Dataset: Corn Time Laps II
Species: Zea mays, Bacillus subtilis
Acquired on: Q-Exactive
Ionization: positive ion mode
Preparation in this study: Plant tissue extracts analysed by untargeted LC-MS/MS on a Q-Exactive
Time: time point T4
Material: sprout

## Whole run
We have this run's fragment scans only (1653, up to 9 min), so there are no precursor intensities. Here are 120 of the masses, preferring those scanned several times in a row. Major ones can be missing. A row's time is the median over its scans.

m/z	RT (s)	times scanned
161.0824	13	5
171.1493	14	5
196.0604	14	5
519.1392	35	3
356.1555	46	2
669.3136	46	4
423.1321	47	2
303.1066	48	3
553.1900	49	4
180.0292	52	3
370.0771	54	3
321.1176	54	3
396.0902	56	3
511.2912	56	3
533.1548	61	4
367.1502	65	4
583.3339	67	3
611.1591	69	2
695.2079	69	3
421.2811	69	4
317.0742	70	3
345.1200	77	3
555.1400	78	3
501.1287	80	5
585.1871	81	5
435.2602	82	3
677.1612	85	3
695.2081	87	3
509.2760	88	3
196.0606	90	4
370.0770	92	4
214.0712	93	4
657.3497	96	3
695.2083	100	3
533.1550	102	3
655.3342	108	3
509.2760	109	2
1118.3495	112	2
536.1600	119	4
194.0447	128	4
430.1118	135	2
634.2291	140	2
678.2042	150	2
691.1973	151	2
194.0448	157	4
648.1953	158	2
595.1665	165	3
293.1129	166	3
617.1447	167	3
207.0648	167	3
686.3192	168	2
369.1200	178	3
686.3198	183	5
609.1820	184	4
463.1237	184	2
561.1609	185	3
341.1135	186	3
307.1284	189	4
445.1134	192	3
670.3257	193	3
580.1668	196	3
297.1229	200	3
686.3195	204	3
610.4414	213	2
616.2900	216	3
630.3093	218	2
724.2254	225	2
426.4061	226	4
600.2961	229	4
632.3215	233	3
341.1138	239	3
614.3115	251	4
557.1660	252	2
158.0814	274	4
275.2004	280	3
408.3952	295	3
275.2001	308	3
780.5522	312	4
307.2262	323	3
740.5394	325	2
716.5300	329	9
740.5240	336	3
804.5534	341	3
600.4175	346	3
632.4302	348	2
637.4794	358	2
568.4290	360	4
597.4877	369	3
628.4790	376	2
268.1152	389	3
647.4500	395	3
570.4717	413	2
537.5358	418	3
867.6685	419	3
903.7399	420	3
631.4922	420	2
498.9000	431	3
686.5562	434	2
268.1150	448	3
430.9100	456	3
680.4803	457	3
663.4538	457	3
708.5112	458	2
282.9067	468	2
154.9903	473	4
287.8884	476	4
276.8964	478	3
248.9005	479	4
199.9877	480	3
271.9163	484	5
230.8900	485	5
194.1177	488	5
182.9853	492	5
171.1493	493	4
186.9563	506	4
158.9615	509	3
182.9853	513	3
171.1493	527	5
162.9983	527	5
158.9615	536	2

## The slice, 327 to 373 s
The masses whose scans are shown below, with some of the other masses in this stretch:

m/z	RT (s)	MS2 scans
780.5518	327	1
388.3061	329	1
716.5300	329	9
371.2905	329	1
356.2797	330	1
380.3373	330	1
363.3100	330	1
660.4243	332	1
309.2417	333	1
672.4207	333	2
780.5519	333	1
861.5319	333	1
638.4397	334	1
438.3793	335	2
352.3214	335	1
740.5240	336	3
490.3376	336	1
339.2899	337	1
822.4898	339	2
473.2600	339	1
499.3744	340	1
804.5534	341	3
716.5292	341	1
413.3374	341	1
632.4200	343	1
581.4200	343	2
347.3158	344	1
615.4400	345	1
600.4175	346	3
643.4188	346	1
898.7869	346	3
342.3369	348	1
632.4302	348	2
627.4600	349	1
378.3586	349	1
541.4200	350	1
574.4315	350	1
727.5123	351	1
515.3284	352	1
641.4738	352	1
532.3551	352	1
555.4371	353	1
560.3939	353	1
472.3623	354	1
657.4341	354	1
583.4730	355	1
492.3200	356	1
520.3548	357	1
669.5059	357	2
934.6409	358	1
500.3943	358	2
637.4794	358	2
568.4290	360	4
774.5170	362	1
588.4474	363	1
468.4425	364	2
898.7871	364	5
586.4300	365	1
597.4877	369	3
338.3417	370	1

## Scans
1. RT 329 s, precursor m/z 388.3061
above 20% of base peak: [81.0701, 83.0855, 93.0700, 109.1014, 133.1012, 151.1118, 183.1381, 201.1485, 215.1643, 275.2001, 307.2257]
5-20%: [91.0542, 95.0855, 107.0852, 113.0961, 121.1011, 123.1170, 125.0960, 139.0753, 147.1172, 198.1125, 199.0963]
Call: The ion is C21H42NO5+. Estimated probability 0.93.
Annotated peaks: 81.0701 = C6H9+ | 83.0855 = C6H11+ | 91.0542 = C7H7+ | 93.0700 = C7H9+ | 95.0855 = C7H11+ | 107.0852 = C8H11+ | 109.1014 = C8H13+ | 113.0961 = C7H13O+ | 121.1011 = C9H13+ | 123.1170 = C9H15+ | 125.0960 = C8H13O+ | 133.1012 = C10H13+ | 139.0753 = C8H11O2+ | 147.1172 = C11H15+ | 151.1118 = C10H15O+ | 183.1381 = C11H19O2+ | 198.1125 = C10H16NO3+ | 199.0963 = C10H15O4+ | 201.1485 = C11H21O3+ | 215.1643 = C12H23O3+ | 275.2001 = C18H27O2+ | 307.2257 = C19H31O3+

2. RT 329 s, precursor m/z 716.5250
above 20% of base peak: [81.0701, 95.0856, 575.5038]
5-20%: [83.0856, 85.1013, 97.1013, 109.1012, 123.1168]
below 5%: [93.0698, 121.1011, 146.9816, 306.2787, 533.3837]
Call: The ion is C39H75NO8P+. Estimated probability 1.00.
Annotated peaks: 81.0701 = C6H9+ | 83.0856 = C6H11+ | 85.1013 = C6H13+ | 93.0698 = C7H9+ | 95.0856 = C7H11+ | 97.1013 = C7H13+ | 109.1012 = C8H13+ | 121.1011 = C9H13+ | 123.1168 = C9H15+ | 306.2787 = C20H36NO+ | 575.5038 = C37H67O4+

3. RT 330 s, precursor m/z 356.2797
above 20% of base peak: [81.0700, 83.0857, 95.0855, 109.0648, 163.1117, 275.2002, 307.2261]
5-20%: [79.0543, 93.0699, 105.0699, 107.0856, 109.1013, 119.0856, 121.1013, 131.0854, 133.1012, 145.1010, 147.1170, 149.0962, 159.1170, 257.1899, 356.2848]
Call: The ion is C20H38NO4+. Estimated probability 0.93.
Annotated peaks: 79.0543 = C6H7+ | 81.0700 = C6H9+ | 83.0857 = C6H11+ | 93.0699 = C7H9+ | 95.0855 = C7H11+ | 105.0699 = C8H9+ | 107.0856 = C8H11+ | 109.0648 = C7H9O+ | 109.1013 = C8H13+ | 119.0856 = C9H11+ | 121.1013 = C9H13+ | 131.0854 = C10H11+ | 133.1012 = C10H13+ | 145.1010 = C11H13+ | 147.1170 = C11H15+ | 149.0962 = C10H13O+ | 159.1170 = C12H15+ | 163.1117 = C11H15O+ | 257.1899 = C18H25O+ | 275.2002 = C18H27O2+ | 307.2261 = C19H31O3+

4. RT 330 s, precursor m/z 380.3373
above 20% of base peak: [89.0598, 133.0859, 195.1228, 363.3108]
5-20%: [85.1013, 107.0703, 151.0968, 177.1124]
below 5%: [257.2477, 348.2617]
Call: Likely 3,6,9,12-Tetraoxatetracosan-1-ol, CCCCCCCCCCCCOCCOCCOCCOCCO or a close isomer (C20H42O5, [M+NH4]+). Estimated probability 0.83. Likely class: Organooxygen compounds.
Annotated peaks: 85.1013 = C6H13+ | 107.0703 = C4H11O3+ | 151.0968 = C6H15O4+ | 195.1228 = C8H19O5+ | 363.3108 = C20H43O5+ (loss of NH3)

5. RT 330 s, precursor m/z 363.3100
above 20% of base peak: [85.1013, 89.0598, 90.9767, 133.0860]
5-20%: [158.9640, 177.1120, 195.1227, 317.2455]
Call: Appears at about the same time as scan 4, and together they fit one molecule, C20H42O5, as [M+NH4]+ there and [M+H]+ here. The ion is then C20H43O5+.
Annotated peaks: 85.1013 = C6H13+ | 195.1227 = C8H19O5+

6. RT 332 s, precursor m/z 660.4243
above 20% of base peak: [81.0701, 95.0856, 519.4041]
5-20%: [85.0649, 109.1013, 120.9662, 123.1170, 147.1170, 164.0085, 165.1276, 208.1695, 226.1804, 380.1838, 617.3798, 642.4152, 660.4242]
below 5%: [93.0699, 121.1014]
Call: The ion is C34H63NO9P+. Estimated probability 0.92. Likely class: Glycerophospholipids.
Annotated peaks: 81.0701 = C6H9+ | 85.0649 = C5H9O+ | 93.0699 = C7H9+ | 95.0856 = C7H11+ | 109.1013 = C8H13+ | 121.1014 = C9H13+ | 123.1170 = C9H15+ | 147.1170 = C11H15+ | 165.1276 = C11H17O+ | 208.1695 = C13H22NO+ | 226.1804 = C13H24NO2+ | 380.1838 = C16H31NO7P+ | 519.4041 = C32H55O5+ | 617.3798 = C32H58O9P+ (loss of C2H5N) | 642.4152 = C34H61NO8P+ (loss of H2O) | 660.4242 = C34H63NO9P+ (precursor)

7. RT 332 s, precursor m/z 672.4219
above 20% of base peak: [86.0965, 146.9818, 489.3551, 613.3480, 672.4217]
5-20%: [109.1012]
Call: [M+Na]+ of PC 25:1;O, C33H64NO9P. Estimated probability 0.94.
Annotated peaks: 86.0965 = C5H12N+ | 109.1012 = C8H13+ | 146.9818 = C2H5NaO4P+ | 489.3551 = C28H50NaO5+ | 613.3480 = C30H55NaO9P+ (loss of C3H9N) | 672.4217 = C33H64NNaO9P+ (precursor)

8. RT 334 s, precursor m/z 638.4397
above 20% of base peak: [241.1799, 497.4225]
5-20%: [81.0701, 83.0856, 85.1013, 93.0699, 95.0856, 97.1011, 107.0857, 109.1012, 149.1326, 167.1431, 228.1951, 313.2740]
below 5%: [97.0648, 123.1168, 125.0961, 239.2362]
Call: The ion is C32H65NO9P+.

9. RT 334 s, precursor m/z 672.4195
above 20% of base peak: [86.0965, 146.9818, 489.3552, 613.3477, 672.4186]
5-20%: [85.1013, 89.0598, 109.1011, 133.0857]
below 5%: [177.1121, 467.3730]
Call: [M+Na]+ of PC 25:1;O, C33H64NO9P. Estimated probability 0.92.
Annotated peaks: 85.1013 = C6H13+ | 86.0965 = C5H12N+ | 109.1011 = C8H13+ | 146.9818 = C2H5NaO4P+ | 467.3730 = C28H51O5+ | 489.3552 = C28H50NaO5+ | 613.3477 = C30H55NaO9P+ (loss of C3H9N) | 672.4186 = C33H64NNaO9P+ (precursor)

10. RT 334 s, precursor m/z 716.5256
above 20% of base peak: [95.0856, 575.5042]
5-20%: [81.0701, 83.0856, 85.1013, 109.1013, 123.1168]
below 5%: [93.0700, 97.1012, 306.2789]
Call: The ion is C39H75NO8P+. Estimated probability 1.00. Likely class: Glycerophospholipids.
Annotated peaks: 81.0701 = C6H9+ | 83.0856 = C6H11+ | 85.1013 = C6H13+ | 93.0700 = C7H9+ | 95.0856 = C7H11+ | 97.1012 = C7H13+ | 109.1013 = C8H13+ | 123.1168 = C9H15+ | 306.2789 = C20H36NO+ | 575.5042 = C37H67O4+

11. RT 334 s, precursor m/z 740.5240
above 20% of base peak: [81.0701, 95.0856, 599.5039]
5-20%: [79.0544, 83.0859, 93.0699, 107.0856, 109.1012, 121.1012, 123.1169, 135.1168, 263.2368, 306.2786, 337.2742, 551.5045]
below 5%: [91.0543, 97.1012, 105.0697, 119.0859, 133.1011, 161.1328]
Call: Lipid: PE 36:4 (C41H74NO8P, [M+H]+). Sum composition; the individual chains are not resolved.
Annotated peaks: 79.0544 = C6H7+ | 81.0701 = C6H9+ | 83.0859 = C6H11+ | 91.0543 = C7H7+ | 93.0699 = C7H9+ | 95.0856 = C7H11+ | 97.1012 = C7H13+ | 105.0697 = C8H9+ | 107.0856 = C8H11+ | 109.1012 = C8H13+ | 119.0859 = C9H11+ | 121.1012 = C9H13+ | 123.1169 = C9H15+ | 133.1011 = C10H13+ | 135.1168 = C10H15+ | 161.1328 = C12H17+ | 263.2368 = C18H31O+ | 306.2786 = C20H36NO+ | 337.2742 = C21H37O3+ | 551.5045 = C35H67O4+ | 599.5039 = C39H67O4+

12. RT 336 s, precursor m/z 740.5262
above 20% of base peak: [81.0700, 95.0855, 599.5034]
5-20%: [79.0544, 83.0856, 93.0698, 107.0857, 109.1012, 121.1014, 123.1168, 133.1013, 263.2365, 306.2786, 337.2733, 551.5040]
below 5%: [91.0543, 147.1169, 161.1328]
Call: PE 36:4, C41H74NO8P, [M+H]+; phosphatidylethanolamine by its class-specific fragments.
Annotated peaks: 79.0544 = C6H7+ | 81.0700 = C6H9+ | 83.0856 = C6H11+ | 91.0543 = C7H7+ | 93.0698 = C7H9+ | 95.0855 = C7H11+ | 107.0857 = C8H11+ | 109.1012 = C8H13+ | 121.1014 = C9H13+ | 123.1168 = C9H15+ | 133.1013 = C10H13+ | 147.1169 = C11H15+ | 161.1328 = C12H17+ | 263.2365 = C18H31O+ | 306.2786 = C20H36NO+ | 337.2733 = C21H37O3+ | 551.5040 = C35H67O4+ | 599.5034 = C39H67O4+

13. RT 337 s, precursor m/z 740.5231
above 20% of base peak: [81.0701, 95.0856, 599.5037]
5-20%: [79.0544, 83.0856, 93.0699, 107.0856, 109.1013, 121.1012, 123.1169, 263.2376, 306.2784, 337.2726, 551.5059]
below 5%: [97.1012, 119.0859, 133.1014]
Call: Fragments are those of a phosphatidylethanolamine. Mass fits PE 36:4, C41H74NO8P, as [M+H]+.
Annotated peaks: 79.0544 = C6H7+ | 81.0701 = C6H9+ | 83.0856 = C6H11+ | 93.0699 = C7H9+ | 95.0856 = C7H11+ | 97.1012 = C7H13+ | 107.0856 = C8H11+ | 109.1013 = C8H13+ | 119.0859 = C9H11+ | 121.1012 = C9H13+ | 123.1169 = C9H15+ | 133.1014 = C10H13+ | 263.2376 = C18H31O+ | 306.2784 = C20H36NO+ | 337.2726 = C21H37O3+ | 599.5037 = C39H67O4+

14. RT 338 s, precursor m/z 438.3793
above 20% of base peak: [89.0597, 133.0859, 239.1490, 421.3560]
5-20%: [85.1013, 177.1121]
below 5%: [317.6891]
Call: C23H52NO6+; most likely C23H48O6 as [M+NH4]+. No structure assigned. Estimated probability 0.97. Likely class: Organooxygen compounds.
Annotated peaks: 85.1013 = C6H13+ | 239.1490 = C10H23O6+

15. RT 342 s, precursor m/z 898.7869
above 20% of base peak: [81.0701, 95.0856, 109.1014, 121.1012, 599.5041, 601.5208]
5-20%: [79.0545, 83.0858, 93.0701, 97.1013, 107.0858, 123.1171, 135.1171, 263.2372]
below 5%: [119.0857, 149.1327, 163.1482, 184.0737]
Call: Level 3: TG 54:5 | C57H100O6 | [M+NH4]+.
Annotated peaks: 79.0545 = C6H7+ | 81.0701 = C6H9+ | 83.0858 = C6H11+ | 93.0701 = C7H9+ | 95.0856 = C7H11+ | 97.1013 = C7H13+ | 107.0858 = C8H11+ | 109.1014 = C8H13+ | 119.0857 = C9H11+ | 121.1012 = C9H13+ | 123.1171 = C9H15+ | 135.1171 = C10H15+ | 149.1327 = C11H17+ | 163.1482 = C12H19+ | 263.2372 = C18H31O+ | 599.5041 = C39H67O4+ | 601.5208 = C39H69O4+

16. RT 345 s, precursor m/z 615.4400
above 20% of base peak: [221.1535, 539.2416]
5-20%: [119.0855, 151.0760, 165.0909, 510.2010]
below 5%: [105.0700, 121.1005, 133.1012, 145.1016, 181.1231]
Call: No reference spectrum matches. Formula: undetermined. Fragments with one fitting formula: 151.0760 C9H11O2+, 119.0855 C9H11+.

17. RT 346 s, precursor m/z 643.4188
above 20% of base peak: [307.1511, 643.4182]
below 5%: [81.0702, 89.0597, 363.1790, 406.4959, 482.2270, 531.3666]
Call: C36H60NaO8+; most likely C36H60O8 as [M+Na]+. No structure assigned. Estimated probability 0.76.
Annotated peaks: 81.0702 = C6H9+ | 307.1511 = C15H24NaO5+ | 643.4182 = C36H60NaO8+ (precursor)

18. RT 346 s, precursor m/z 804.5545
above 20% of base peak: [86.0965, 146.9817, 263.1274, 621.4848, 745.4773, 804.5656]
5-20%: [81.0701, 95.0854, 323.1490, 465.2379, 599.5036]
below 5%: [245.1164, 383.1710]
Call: C44H80NNaO8P+; most likely C44H80NO8P as [M+Na]+. No structure assigned. Estimated probability 0.94. Likely class: Glycerophospholipids.
Annotated peaks: 81.0701 = C6H9+ | 86.0965 = C5H12N+ | 95.0854 = C7H11+ | 146.9817 = C2H5NaO4P+ | 245.1164 = C15H17O3+ | 263.1274 = C15H19O4+ | 465.2379 = C23H39NaO6P+ | 745.4773 = C41H71NaO8P+ (loss of C3H9N)

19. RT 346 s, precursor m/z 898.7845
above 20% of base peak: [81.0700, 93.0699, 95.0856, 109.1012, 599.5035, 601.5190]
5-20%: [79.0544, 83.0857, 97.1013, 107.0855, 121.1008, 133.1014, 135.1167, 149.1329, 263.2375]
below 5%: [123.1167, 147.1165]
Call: Level 3: TG 54:5 | C57H100O6 | [M+NH4]+.
Annotated peaks: 79.0544 = C6H7+ | 81.0700 = C6H9+ | 83.0857 = C6H11+ | 93.0699 = C7H9+ | 95.0856 = C7H11+ | 97.1013 = C7H13+ | 107.0855 = C8H11+ | 109.1012 = C8H13+ | 121.1008 = C9H13+ | 123.1167 = C9H15+ | 133.1014 = C10H13+ | 135.1167 = C10H15+ | 147.1165 = C11H15+ | 149.1329 = C11H17+ | 263.2375 = C18H31O+ | 599.5035 = C39H67O4+ | 601.5190 = C39H69O4+

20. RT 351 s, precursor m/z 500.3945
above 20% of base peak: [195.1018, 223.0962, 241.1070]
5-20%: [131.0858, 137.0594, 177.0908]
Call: Level 4: C28H54NO6+.
Annotated peaks: 131.0858 = C10H11+ | 137.0594 = C8H9O2+ | 177.0908 = C11H13O2+ | 195.1018 = C11H15O3+ | 223.0962 = C12H15O4+ | 241.1070 = C12H17O5+

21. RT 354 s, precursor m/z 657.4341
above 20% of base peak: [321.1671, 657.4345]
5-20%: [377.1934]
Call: Best ion formula, uncertain: C37H62NaO8+. Estimated probability 0.66.
Annotated peaks: 321.1671 = C16H26NaO5+ | 377.1934 = C19H30NaO6+ | 657.4345 = C37H62NaO8+ (precursor)

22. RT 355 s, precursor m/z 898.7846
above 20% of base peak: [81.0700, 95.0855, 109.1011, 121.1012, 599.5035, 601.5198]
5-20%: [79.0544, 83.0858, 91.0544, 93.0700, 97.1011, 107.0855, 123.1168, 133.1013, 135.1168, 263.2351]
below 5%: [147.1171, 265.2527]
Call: triacylglycerol; TG 54:5; C57H100O6; [M+NH4]+.
Annotated peaks: 79.0544 = C6H7+ | 81.0700 = C6H9+ | 83.0858 = C6H11+ | 91.0544 = C7H7+ | 93.0700 = C7H9+ | 95.0855 = C7H11+ | 97.1011 = C7H13+ | 107.0855 = C8H11+ | 109.1011 = C8H13+ | 121.1012 = C9H13+ | 123.1168 = C9H15+ | 133.1013 = C10H13+ | 135.1168 = C10H15+ | 147.1171 = C11H15+ | 265.2527 = C18H33O+ | 599.5035 = C39H67O4+ | 601.5198 = C39H69O4+

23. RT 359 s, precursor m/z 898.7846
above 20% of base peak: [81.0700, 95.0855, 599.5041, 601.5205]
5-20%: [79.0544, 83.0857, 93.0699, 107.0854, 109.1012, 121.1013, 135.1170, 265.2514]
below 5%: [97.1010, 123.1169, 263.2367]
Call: [M+NH4]+ of TG 54:5, C57H100O6 (rule-based lipid annotation). Only the total of carbons and double bonds is known.
Annotated peaks: 79.0544 = C6H7+ | 81.0700 = C6H9+ | 83.0857 = C6H11+ | 93.0699 = C7H9+ | 95.0855 = C7H11+ | 97.1010 = C7H13+ | 107.0854 = C8H11+ | 109.1012 = C8H13+ | 121.1013 = C9H13+ | 123.1169 = C9H15+ | 135.1170 = C10H15+ | 263.2367 = C18H31O+ | 599.5041 = C39H67O4+ | 601.5205 = C39H69O4+

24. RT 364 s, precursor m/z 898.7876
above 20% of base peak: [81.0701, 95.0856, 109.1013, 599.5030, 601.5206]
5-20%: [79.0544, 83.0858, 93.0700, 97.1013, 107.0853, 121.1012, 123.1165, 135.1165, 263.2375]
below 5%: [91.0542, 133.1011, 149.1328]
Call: Level 3: TG 54:5 | C57H100O6 | [M+NH4]+.
Annotated peaks: 79.0544 = C6H7+ | 81.0701 = C6H9+ | 83.0858 = C6H11+ | 91.0542 = C7H7+ | 93.0700 = C7H9+ | 95.0856 = C7H11+ | 97.1013 = C7H13+ | 107.0853 = C8H11+ | 109.1013 = C8H13+ | 121.1012 = C9H13+ | 123.1165 = C9H15+ | 133.1011 = C10H13+ | 135.1165 = C10H15+ | 149.1328 = C11H17+ | 263.2375 = C18H31O+ | 599.5030 = C39H67O4+ | 601.5206 = C39H69O4+

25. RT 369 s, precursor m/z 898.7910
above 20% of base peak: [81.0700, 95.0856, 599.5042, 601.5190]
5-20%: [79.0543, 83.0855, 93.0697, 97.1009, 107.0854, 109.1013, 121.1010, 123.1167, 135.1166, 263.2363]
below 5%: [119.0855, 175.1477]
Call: C57H104NO6+; most likely C57H100O6 as [M+NH4]+. No structure assigned. Estimated probability 0.99. Likely class: Glycerolipids.
Annotated peaks: 79.0543 = C6H7+ | 81.0700 = C6H9+ | 83.0855 = C6H11+ | 93.0697 = C7H9+ | 95.0856 = C7H11+ | 97.1009 = C7H13+ | 107.0854 = C8H11+ | 109.1013 = C8H13+ | 119.0855 = C9H11+ | 121.1010 = C9H13+ | 123.1167 = C9H15+ | 135.1166 = C10H15+ | 175.1477 = C13H19+ | 263.2363 = C18H31O+ | 599.5042 = C39H67O4+ | 601.5190 = C39H69O4+

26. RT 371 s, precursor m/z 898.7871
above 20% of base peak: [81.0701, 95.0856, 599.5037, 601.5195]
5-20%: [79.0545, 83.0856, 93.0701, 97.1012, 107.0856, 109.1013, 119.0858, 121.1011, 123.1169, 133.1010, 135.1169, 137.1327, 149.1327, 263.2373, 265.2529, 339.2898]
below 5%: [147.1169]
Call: Lipid: TG 54:5 (C57H100O6, [M+NH4]+). Sum composition; the individual chains are not resolved.
Annotated peaks: 79.0545 = C6H7+ | 81.0701 = C6H9+ | 83.0856 = C6H11+ | 93.0701 = C7H9+ | 95.0856 = C7H11+ | 97.1012 = C7H13+ | 107.0856 = C8H11+ | 109.1013 = C8H13+ | 119.0858 = C9H11+ | 121.1011 = C9H13+ | 123.1169 = C9H15+ | 133.1010 = C10H13+ | 135.1169 = C10H15+ | 137.1327 = C10H17+ | 147.1169 = C11H15+ | 149.1327 = C11H17+ | 263.2373 = C18H31O+ | 265.2529 = C18H33O+ | 339.2898 = C21H39O3+ | 599.5037 = C39H67O4+ | 601.5195 = C39H69O4+

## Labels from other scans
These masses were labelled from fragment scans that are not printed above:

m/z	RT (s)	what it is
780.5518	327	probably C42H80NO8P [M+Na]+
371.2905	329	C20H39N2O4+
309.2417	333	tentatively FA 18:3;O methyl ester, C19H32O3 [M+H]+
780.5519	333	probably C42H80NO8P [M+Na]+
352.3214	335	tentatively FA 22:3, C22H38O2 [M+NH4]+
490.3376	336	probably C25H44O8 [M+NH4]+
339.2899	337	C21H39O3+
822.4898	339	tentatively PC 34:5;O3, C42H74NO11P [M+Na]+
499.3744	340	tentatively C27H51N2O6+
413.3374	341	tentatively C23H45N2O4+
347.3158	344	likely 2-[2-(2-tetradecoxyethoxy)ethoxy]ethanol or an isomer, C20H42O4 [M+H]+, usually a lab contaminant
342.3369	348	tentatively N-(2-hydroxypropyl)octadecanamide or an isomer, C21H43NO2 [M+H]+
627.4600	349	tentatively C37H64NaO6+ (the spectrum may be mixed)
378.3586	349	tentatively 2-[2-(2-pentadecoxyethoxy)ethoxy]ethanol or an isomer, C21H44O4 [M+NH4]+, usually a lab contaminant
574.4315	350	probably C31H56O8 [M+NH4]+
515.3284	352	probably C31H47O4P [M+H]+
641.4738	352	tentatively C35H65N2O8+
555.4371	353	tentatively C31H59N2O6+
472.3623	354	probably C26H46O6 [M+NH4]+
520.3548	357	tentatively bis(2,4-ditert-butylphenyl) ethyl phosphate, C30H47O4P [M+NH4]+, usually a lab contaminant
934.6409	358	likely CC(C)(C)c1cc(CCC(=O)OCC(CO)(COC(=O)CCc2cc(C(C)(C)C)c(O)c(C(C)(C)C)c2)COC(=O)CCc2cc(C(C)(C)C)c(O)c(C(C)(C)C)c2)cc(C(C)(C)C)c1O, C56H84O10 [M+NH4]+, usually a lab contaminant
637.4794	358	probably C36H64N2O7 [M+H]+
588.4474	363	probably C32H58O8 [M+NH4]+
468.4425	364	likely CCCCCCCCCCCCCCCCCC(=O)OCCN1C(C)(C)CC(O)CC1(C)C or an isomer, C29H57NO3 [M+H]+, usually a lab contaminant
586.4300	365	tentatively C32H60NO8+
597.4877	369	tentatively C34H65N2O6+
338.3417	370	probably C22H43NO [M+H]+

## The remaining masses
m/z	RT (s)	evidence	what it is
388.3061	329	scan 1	C21H42NO5+
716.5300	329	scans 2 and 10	C39H75NO8P+
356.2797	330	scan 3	C20H38NO4+
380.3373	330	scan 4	likely 3,6,9,12-Tetraoxatetracosan-1-ol or an isomer, C20H42O5 [M+NH4]+, usually a lab contaminant
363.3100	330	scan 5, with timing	probably [M+H]+ of the molecule that gives 380.3373 (likely 3,6,9,12-Tetraoxatetracosan-1-ol or an isomer), usually a lab contaminant
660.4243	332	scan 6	C34H63NO9P+
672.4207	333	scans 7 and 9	PC 25:1;O, C33H64NO9P [M+Na]+
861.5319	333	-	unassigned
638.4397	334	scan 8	probably C32H65NO9P+
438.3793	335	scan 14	probably C23H48O6 [M+NH4]+
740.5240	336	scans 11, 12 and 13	PE 36:4, C41H74NO8P [M+H]+
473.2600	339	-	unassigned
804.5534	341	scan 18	probably C44H80NO8P [M+Na]+
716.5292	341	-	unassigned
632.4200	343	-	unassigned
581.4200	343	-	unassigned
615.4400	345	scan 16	unassigned
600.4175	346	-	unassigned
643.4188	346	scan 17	probably C36H60O8 [M+Na]+
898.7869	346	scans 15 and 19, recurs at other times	TG 54:5, C57H100O6 [M+NH4]+ (perhaps background, or a peak's tail)
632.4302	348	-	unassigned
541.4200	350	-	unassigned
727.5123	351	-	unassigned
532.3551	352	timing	probably [M+NH4]+ of the molecule that gives 515.3284 (C31H47O4P)
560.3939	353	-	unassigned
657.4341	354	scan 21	tentatively C37H62NaO8+
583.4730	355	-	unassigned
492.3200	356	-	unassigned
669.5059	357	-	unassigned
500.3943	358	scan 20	C28H54NO6+
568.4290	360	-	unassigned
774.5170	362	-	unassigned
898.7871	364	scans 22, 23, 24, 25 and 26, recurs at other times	TG 54:5, C57H100O6 [M+NH4]+ (perhaps background, or a peak's tail)

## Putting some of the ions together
- At 330 s, 2 masses probably come from one molecule, likely 3,6,9,12-Tetraoxatetracosan-1-ol or an isomer (C20H42O5), usually a lab contaminant: 380.3373 [M+NH4]+ and 363.3100 [M+H]+.
- At 352 s, 2 masses probably come from one molecule, C31H47O4P: 515.3284 [M+H]+ and 532.3551 [M+NH4]+.